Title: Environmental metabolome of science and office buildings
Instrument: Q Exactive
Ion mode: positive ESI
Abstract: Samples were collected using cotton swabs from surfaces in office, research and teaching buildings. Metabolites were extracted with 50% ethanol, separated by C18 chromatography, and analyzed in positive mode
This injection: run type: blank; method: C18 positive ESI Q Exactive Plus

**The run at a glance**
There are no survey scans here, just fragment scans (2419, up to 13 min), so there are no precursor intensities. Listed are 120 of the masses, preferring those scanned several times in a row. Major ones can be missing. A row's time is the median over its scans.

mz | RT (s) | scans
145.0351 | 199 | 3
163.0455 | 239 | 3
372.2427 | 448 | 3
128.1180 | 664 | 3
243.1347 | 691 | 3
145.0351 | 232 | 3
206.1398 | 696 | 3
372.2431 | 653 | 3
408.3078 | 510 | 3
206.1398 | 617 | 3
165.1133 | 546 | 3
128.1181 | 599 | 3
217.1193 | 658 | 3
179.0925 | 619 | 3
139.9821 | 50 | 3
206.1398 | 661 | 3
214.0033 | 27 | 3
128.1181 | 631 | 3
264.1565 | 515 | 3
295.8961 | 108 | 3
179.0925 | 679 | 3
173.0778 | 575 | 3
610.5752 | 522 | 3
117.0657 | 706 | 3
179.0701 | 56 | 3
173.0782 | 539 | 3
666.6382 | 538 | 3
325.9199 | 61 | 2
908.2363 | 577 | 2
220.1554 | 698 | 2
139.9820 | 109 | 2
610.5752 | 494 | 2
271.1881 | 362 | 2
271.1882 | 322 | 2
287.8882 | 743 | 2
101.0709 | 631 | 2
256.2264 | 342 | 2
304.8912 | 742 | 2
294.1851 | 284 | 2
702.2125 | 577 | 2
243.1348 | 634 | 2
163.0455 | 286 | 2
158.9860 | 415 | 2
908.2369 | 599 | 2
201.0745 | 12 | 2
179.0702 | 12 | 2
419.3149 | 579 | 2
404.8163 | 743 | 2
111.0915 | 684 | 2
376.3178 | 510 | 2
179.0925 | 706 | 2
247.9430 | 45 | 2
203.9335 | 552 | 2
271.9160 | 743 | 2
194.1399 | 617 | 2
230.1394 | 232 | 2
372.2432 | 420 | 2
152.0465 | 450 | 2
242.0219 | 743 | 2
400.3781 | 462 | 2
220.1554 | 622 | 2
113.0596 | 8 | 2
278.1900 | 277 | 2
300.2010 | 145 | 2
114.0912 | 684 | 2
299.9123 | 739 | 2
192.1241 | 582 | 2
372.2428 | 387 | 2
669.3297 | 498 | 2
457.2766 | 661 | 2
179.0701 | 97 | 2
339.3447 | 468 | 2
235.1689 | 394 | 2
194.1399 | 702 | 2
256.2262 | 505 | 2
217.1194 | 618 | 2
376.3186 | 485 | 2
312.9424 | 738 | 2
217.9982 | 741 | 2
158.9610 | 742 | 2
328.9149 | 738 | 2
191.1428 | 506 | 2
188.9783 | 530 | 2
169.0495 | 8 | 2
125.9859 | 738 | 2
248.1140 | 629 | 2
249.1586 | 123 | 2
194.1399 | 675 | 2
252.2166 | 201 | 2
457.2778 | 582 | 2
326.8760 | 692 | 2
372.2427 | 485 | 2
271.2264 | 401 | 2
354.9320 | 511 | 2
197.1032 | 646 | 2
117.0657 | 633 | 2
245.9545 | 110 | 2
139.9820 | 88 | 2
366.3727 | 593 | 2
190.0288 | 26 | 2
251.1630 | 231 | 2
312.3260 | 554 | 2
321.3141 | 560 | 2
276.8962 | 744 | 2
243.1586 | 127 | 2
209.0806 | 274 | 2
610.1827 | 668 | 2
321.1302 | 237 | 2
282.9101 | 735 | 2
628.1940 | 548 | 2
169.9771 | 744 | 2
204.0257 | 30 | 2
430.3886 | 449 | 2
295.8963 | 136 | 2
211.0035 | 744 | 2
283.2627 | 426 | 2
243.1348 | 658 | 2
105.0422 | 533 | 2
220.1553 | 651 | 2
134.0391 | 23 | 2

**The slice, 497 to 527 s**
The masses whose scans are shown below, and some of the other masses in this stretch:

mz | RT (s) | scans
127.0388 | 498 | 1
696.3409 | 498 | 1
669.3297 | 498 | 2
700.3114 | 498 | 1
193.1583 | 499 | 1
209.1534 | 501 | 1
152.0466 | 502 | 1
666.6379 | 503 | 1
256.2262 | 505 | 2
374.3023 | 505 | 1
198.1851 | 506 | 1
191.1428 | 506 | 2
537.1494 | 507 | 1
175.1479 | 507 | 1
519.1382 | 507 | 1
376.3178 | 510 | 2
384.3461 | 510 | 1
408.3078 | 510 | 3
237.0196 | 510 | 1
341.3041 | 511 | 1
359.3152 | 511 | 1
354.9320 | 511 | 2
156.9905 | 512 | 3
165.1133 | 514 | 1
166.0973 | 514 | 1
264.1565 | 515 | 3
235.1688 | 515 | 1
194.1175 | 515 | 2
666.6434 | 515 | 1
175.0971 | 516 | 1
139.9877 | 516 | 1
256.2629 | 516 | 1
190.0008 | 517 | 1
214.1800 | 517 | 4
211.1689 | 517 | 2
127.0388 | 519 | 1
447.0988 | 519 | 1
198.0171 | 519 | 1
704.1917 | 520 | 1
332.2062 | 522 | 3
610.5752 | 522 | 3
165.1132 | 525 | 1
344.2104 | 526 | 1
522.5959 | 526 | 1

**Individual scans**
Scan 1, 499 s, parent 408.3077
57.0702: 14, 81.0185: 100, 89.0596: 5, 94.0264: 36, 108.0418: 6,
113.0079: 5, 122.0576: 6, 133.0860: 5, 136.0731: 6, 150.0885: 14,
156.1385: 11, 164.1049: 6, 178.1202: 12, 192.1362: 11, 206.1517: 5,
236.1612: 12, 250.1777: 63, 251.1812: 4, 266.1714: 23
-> C22H43NNaO4+; most likely C22H43NO4 as [M+Na]+. No structure assigned. A better scan would help confirm this.
Assigned peaks:
m/z 57.0702 C4H9+
m/z 94.0264 C3H5NNaO+
m/z 108.0418 C4H7NNaO+
m/z 122.0576 C5H9NNaO+
m/z 136.0731 C6H11NNaO+
m/z 150.0885 C7H13NNaO+
m/z 156.1385 C9H18NO+
m/z 164.1049 C8H15NNaO+
m/z 178.1202 C9H17NNaO+
m/z 192.1362 C10H19NNaO+
m/z 206.1517 C11H21NNaO+
m/z 236.1612 C12H23NNaO2+ loss of C10H20O2
m/z 250.1777 C13H25NNaO2+ loss of C9H18O2
m/z 266.1714 C13H25NNaO3+ loss of C9H18O

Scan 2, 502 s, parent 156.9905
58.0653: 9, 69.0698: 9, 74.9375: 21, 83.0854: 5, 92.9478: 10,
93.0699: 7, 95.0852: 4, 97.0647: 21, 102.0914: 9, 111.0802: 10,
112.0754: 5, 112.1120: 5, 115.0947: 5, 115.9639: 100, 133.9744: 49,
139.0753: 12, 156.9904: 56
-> No annotation.

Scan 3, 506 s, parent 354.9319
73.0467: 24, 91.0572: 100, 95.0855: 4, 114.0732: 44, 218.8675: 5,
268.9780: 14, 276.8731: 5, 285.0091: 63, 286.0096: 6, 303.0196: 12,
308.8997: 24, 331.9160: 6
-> Reads as inorganic or metal-containing ion.

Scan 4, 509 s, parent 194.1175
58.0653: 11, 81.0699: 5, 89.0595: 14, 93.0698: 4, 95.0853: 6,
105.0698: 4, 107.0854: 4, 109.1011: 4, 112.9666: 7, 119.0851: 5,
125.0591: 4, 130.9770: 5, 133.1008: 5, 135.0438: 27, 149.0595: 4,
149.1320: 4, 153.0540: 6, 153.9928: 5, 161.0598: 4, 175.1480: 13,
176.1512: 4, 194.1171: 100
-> C11H16NO2+; most likely C11H15NO2 as [M+H]+. No structure assigned.
Assigned peaks:
m/z 58.0653 C3H8N+ loss of C8H8O2
m/z 81.0699 C6H9+ loss of C5H7NO2
m/z 93.0698 C7H9+ loss of C4H7NO2
m/z 95.0853 C7H11+ loss of C4H5NO2
m/z 105.0698 C8H9+ loss of C3H7NO2
m/z 107.0854 C8H11+ loss of C3H5NO2
m/z 109.1011 C8H13+ loss of C3H3NO2
m/z 119.0851 C9H11+ loss of C2H5NO2
m/z 125.0591 C7H9O2+ loss of C4H7N
m/z 133.1008 C10H13+ loss of CH3NO2
m/z 135.0438 C8H7O2+ loss of C3H9N
m/z 149.0595 C9H9O2+ loss of C2H7N
m/z 194.1171 C11H16NO2+ (precursor)
Structure candidates for C11H15NO2 [M+H]+, most likely first:
3,4-Methylenedioxy-N-methylamphetamine (MDMA), CNC(C)Cc1ccc2c(c1)OCO2 0.07
1-isocyanato-3-methyl-2-oxatricyclo[3.3.1.13,7]decane, CC12CC3CC(C1)CC(N=C=O)(C3)O2 0.06
1,3-Benzodioxolylbutanamine, CCC(N)Cc1ccc2c(c1)OCO2 0.05
other 0.82

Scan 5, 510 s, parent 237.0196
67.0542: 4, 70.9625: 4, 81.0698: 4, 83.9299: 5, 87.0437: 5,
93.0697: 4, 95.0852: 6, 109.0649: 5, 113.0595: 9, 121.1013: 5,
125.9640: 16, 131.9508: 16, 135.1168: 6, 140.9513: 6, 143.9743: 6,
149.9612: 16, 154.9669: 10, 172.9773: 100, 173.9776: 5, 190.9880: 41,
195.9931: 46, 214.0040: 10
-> Reads as inorganic or metal-containing ion.

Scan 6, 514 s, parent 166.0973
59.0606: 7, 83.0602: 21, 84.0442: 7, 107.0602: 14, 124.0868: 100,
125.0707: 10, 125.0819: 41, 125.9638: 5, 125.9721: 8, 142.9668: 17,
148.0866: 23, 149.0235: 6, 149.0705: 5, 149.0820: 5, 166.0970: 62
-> C8H12N3O+; most likely C8H11N3O as [M+H]+. No structure assigned.
Assigned peaks:
m/z 59.0606 C2H7N2+ loss of C6H5NO
m/z 83.0602 C4H7N2+ loss of C4H5NO
m/z 84.0442 C4H6NO+ loss of C4H6N2
m/z 107.0602 C6H7N2+ loss of C2H5NO
m/z 124.0868 C6H10N3+ loss of C2H2O
m/z 125.0707 C6H9N2O+ loss of C2H3N
m/z 148.0866 C8H10N3+ loss of H2O
m/z 149.0705 C8H9N2O+ loss of NH3
m/z 166.0970 C8H12N3O+ (precursor)
Structure candidates for C8H11N3O [M+H]+, most likely first:
N-(2,5-dimethylpyrimidin-4-yl)acetamide, CC(=O)Nc1nc(C)ncc1C (in silico) 0.09
CC(=O)Nc1cnc(C)nc1C (in silico) 0.04
CC(=O)Nc1nc(C)cnc1C (in silico) 0.04
other 0.83

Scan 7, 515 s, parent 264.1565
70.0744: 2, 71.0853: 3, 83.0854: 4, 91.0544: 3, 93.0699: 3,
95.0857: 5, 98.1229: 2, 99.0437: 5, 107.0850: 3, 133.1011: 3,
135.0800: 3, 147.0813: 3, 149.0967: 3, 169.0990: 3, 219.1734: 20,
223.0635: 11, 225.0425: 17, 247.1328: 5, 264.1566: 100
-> Reads as siloxane background ion. A better scan would help confirm this.

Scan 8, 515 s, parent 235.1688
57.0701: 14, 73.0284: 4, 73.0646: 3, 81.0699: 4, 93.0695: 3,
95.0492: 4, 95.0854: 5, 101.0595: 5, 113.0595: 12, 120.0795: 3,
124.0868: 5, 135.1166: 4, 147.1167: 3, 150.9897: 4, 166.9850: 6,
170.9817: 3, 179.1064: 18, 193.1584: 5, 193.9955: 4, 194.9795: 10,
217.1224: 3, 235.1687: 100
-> Precursor loses C2H2O to 193.1584, C4H8 to 179.1064. Fragments with one fitting formula: 147.1167 C11H15+, 135.1166 C10H15+, 113.0595 C6H9O2+, 101.0595 C5H9O2+, 95.0854 C7H11+, 95.0492 C6H7O+, 93.0695 C7H9+, 81.0699 C6H9+, 73.0646 C4H9O+, 73.0284 C3H5O2+, 57.0701 C4H9+. Formula candidates: C15H23O2+ 0.13.

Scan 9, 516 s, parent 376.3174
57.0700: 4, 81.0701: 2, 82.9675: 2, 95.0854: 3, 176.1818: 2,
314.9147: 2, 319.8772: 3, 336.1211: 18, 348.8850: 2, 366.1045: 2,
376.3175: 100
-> Fragments with one fitting formula: 95.0854 C7H11+, 81.0701 C6H9+, 57.0700 C4H9+.

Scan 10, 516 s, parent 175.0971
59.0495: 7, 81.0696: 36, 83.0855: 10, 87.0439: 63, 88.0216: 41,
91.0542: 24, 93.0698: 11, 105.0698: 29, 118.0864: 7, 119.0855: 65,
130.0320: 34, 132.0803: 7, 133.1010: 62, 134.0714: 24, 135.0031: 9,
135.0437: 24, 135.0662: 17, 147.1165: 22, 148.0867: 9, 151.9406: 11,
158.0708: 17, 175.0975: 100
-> Best ion formula, uncertain: C8H15O4+. This spectrum alone may not be enough to confirm it.

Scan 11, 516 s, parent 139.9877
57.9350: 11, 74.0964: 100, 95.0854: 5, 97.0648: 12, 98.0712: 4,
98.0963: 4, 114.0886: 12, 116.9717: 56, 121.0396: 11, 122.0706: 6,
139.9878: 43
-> Reads as inorganic or metal-containing ion. A better scan would help confirm this.

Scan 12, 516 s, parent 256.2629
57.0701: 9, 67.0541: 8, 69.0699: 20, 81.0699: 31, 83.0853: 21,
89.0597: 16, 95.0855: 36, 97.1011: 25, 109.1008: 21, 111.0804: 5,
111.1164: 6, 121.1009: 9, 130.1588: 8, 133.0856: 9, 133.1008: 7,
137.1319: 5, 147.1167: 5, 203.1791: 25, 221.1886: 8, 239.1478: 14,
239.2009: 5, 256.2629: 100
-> C16H34NO+; most likely C16H33NO as [M+H]+. No structure assigned.
Assigned peaks:
m/z 57.0701 C4H9+ loss of C12H25NO
m/z 67.0541 C5H7+
m/z 69.0699 C5H9+ loss of C11H25NO
m/z 81.0699 C6H9+
m/z 83.0853 C6H11+ loss of C10H23NO
m/z 95.0855 C7H11+
m/z 97.1011 C7H13+ loss of C9H21NO
m/z 109.1008 C8H13+
m/z 111.0804 C7H11O+
m/z 111.1164 C8H15+ loss of C8H19NO
m/z 121.1009 C9H13+
m/z 130.1588 C8H20N+ loss of C8H14O
m/z 137.1319 C10H17+
m/z 256.2629 C16H34NO+ (precursor)

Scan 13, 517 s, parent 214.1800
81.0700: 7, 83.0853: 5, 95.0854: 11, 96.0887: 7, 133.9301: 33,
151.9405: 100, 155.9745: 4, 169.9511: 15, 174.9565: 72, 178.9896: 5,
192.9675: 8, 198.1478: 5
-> Best ion formula, uncertain: C12H24NO2+. Some main peaks are unassigned, so the spectrum may be mixed.

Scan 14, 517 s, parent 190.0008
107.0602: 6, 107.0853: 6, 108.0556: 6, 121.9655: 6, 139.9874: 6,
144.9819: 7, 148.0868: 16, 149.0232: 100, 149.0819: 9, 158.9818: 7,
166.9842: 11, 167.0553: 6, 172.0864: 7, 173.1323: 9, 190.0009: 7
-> No confident match or formula.

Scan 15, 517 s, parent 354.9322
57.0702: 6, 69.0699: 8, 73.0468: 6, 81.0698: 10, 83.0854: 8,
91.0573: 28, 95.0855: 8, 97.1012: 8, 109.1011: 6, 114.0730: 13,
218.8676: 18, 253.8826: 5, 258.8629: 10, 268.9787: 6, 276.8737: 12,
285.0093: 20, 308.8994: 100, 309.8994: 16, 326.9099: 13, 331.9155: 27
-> Reads as inorganic or metal-containing ion.

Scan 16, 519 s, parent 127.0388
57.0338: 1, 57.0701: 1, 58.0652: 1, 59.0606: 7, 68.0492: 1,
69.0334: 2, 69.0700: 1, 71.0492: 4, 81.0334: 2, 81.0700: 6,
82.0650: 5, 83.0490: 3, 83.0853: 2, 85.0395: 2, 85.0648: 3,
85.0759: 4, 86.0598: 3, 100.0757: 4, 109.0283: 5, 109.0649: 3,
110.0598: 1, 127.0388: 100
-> Precursor loses H2O to 109.0283, CO2 to 83.0490, CH2O2 to 81.0334. Fragments with one fitting formula: 109.0283 C6H5O2+, 85.0395 C3H5N2O+, 83.0490 C5H7O+, 81.0334 C5H5O+, 71.0492 C4H7O+, 69.0334 C4H5O+, 57.0338 C3H5O+.

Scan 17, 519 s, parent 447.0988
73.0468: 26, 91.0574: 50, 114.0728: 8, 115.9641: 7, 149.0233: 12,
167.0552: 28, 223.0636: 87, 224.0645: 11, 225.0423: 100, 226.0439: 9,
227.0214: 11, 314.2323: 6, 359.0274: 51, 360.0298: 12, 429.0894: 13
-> Reads as siloxane background ion.

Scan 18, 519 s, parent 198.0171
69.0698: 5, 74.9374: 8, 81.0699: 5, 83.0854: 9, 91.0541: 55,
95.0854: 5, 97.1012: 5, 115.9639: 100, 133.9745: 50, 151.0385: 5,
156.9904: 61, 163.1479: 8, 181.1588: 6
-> Unassigned.

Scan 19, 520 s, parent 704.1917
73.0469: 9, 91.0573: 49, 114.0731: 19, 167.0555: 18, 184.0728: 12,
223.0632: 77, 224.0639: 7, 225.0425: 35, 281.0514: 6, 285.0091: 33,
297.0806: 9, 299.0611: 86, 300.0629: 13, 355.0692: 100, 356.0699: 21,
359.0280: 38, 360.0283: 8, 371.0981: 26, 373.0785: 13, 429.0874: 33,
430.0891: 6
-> Reads as siloxane background ion.

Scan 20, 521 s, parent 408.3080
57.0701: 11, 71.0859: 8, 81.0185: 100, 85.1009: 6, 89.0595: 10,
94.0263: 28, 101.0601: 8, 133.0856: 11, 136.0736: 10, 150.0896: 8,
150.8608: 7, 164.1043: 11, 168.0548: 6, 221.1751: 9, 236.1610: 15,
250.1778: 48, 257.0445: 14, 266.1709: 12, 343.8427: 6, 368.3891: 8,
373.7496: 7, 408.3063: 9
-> C22H43NNaO4+; most likely C22H43NO4 as [M+Na]+. No structure assigned.
Assigned peaks:
m/z 57.0701 C4H9+
m/z 71.0859 C5H11+
m/z 85.1009 C6H13+
m/z 94.0263 C3H5NNaO+
m/z 101.0601 C5H9O2+
m/z 136.0736 C6H11NNaO+
m/z 150.0896 C7H13NNaO+
m/z 164.1043 C8H15NNaO+
m/z 221.1751 C11H25O4+ loss of C11H18NNa
m/z 236.1610 C12H23NNaO2+ loss of C10H20O2
m/z 250.1778 C13H25NNaO2+ loss of C9H18O2
m/z 408.3063 C22H43NNaO4+ (precursor)

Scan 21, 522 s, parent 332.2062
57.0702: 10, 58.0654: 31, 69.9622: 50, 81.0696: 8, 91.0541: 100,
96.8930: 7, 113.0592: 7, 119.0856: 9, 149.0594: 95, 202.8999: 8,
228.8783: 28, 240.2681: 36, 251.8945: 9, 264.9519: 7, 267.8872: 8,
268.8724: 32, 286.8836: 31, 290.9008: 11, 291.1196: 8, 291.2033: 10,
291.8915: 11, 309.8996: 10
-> Best ion formula, uncertain: C16H30NO6+. This spectrum alone may not be enough to confirm it.
Assigned peaks:
m/z 57.0702 C4H9+
m/z 58.0654 C3H8N+
m/z 81.0696 C6H9+
m/z 91.0541 C7H7+
m/z 113.0592 C6H9O2+
m/z 119.0856 C9H11+
m/z 149.0594 C9H9O2+

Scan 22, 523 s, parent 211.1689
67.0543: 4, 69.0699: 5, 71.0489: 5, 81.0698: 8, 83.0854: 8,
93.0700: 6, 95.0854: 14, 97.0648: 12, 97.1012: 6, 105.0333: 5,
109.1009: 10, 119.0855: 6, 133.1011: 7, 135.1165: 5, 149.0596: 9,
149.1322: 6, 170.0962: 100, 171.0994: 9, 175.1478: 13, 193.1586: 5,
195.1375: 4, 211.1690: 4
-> C13H23O2+; most likely C13H22O2 as [M+H]+. No structure assigned. Some main peaks are unassigned, so the spectrum may be mixed.

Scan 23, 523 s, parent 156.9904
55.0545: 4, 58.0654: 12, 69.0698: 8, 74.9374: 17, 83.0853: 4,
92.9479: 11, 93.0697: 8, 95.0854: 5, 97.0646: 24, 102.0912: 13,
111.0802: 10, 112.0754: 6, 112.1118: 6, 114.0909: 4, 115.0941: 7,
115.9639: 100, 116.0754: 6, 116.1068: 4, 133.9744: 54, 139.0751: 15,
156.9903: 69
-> Reads as inorganic or metal-containing ion. A better scan would help confirm this.

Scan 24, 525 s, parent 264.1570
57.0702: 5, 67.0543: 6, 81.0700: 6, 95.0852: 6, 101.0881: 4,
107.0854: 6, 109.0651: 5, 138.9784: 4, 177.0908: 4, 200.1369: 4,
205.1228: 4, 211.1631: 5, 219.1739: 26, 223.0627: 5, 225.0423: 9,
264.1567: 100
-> Reads as siloxane background ion. A better scan would help confirm this.

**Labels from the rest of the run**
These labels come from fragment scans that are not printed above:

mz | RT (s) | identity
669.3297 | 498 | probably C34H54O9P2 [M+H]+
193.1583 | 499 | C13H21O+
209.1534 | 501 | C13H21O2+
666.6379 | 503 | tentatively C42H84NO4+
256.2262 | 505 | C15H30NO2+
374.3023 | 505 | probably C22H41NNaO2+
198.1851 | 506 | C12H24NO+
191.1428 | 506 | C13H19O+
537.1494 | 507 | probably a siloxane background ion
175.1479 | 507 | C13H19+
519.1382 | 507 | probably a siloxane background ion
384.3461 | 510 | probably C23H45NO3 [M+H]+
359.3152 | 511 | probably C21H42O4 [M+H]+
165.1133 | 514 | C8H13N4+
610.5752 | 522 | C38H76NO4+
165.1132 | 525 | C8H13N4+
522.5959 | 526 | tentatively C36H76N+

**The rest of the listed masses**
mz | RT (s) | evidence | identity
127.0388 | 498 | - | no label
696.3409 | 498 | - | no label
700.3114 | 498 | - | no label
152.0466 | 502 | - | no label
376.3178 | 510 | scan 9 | no label
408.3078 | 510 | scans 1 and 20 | probably C22H43NO4 [M+Na]+
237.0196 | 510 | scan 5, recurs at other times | probably an inorganic or metal-containing ion (perhaps background, or a peak's tail)
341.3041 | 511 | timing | probably [M+H-H2O]+ of the molecule that gives 359.3152 (C21H42O4)
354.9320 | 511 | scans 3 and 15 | probably an inorganic or metal-containing ion
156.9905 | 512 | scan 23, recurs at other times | probably an inorganic or metal-containing ion (perhaps background, or a peak's tail)
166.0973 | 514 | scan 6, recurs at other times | probably C8H11N3O [M+H]+ (perhaps background, or a peak's tail)
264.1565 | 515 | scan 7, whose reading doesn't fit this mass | no label
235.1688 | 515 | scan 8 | no label
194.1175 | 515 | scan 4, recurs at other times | probably C11H15NO2 [M+H]+ (perhaps background, or a peak's tail)
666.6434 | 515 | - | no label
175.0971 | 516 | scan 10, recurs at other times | tentatively C8H15O4+ (perhaps background, or a peak's tail)
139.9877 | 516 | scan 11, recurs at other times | probably an inorganic or metal-containing ion (perhaps background, or a peak's tail)
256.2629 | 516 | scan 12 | probably C16H33NO [M+H]+
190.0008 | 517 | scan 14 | no label
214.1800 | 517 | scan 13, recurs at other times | tentatively C12H24NO2+ (the spectrum may be mixed) (perhaps background, or a peak's tail)
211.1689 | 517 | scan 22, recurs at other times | probably C13H22O2 [M+H]+ (the spectrum may be mixed) (perhaps background, or a peak's tail)
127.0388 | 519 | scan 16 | no label
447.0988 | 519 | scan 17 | probably a siloxane background ion
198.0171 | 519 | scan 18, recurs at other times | no label (perhaps background, or a peak's tail)
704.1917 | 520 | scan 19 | probably a siloxane background ion
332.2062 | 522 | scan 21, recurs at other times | tentatively C16H30NO6+ (perhaps background, or a peak's tail)
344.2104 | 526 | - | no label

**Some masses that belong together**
- At 511 s, 2 masses probably come from one molecule, C21H42O4: 359.3152 [M+H]+ and 341.3041 [M+H-H2O]+.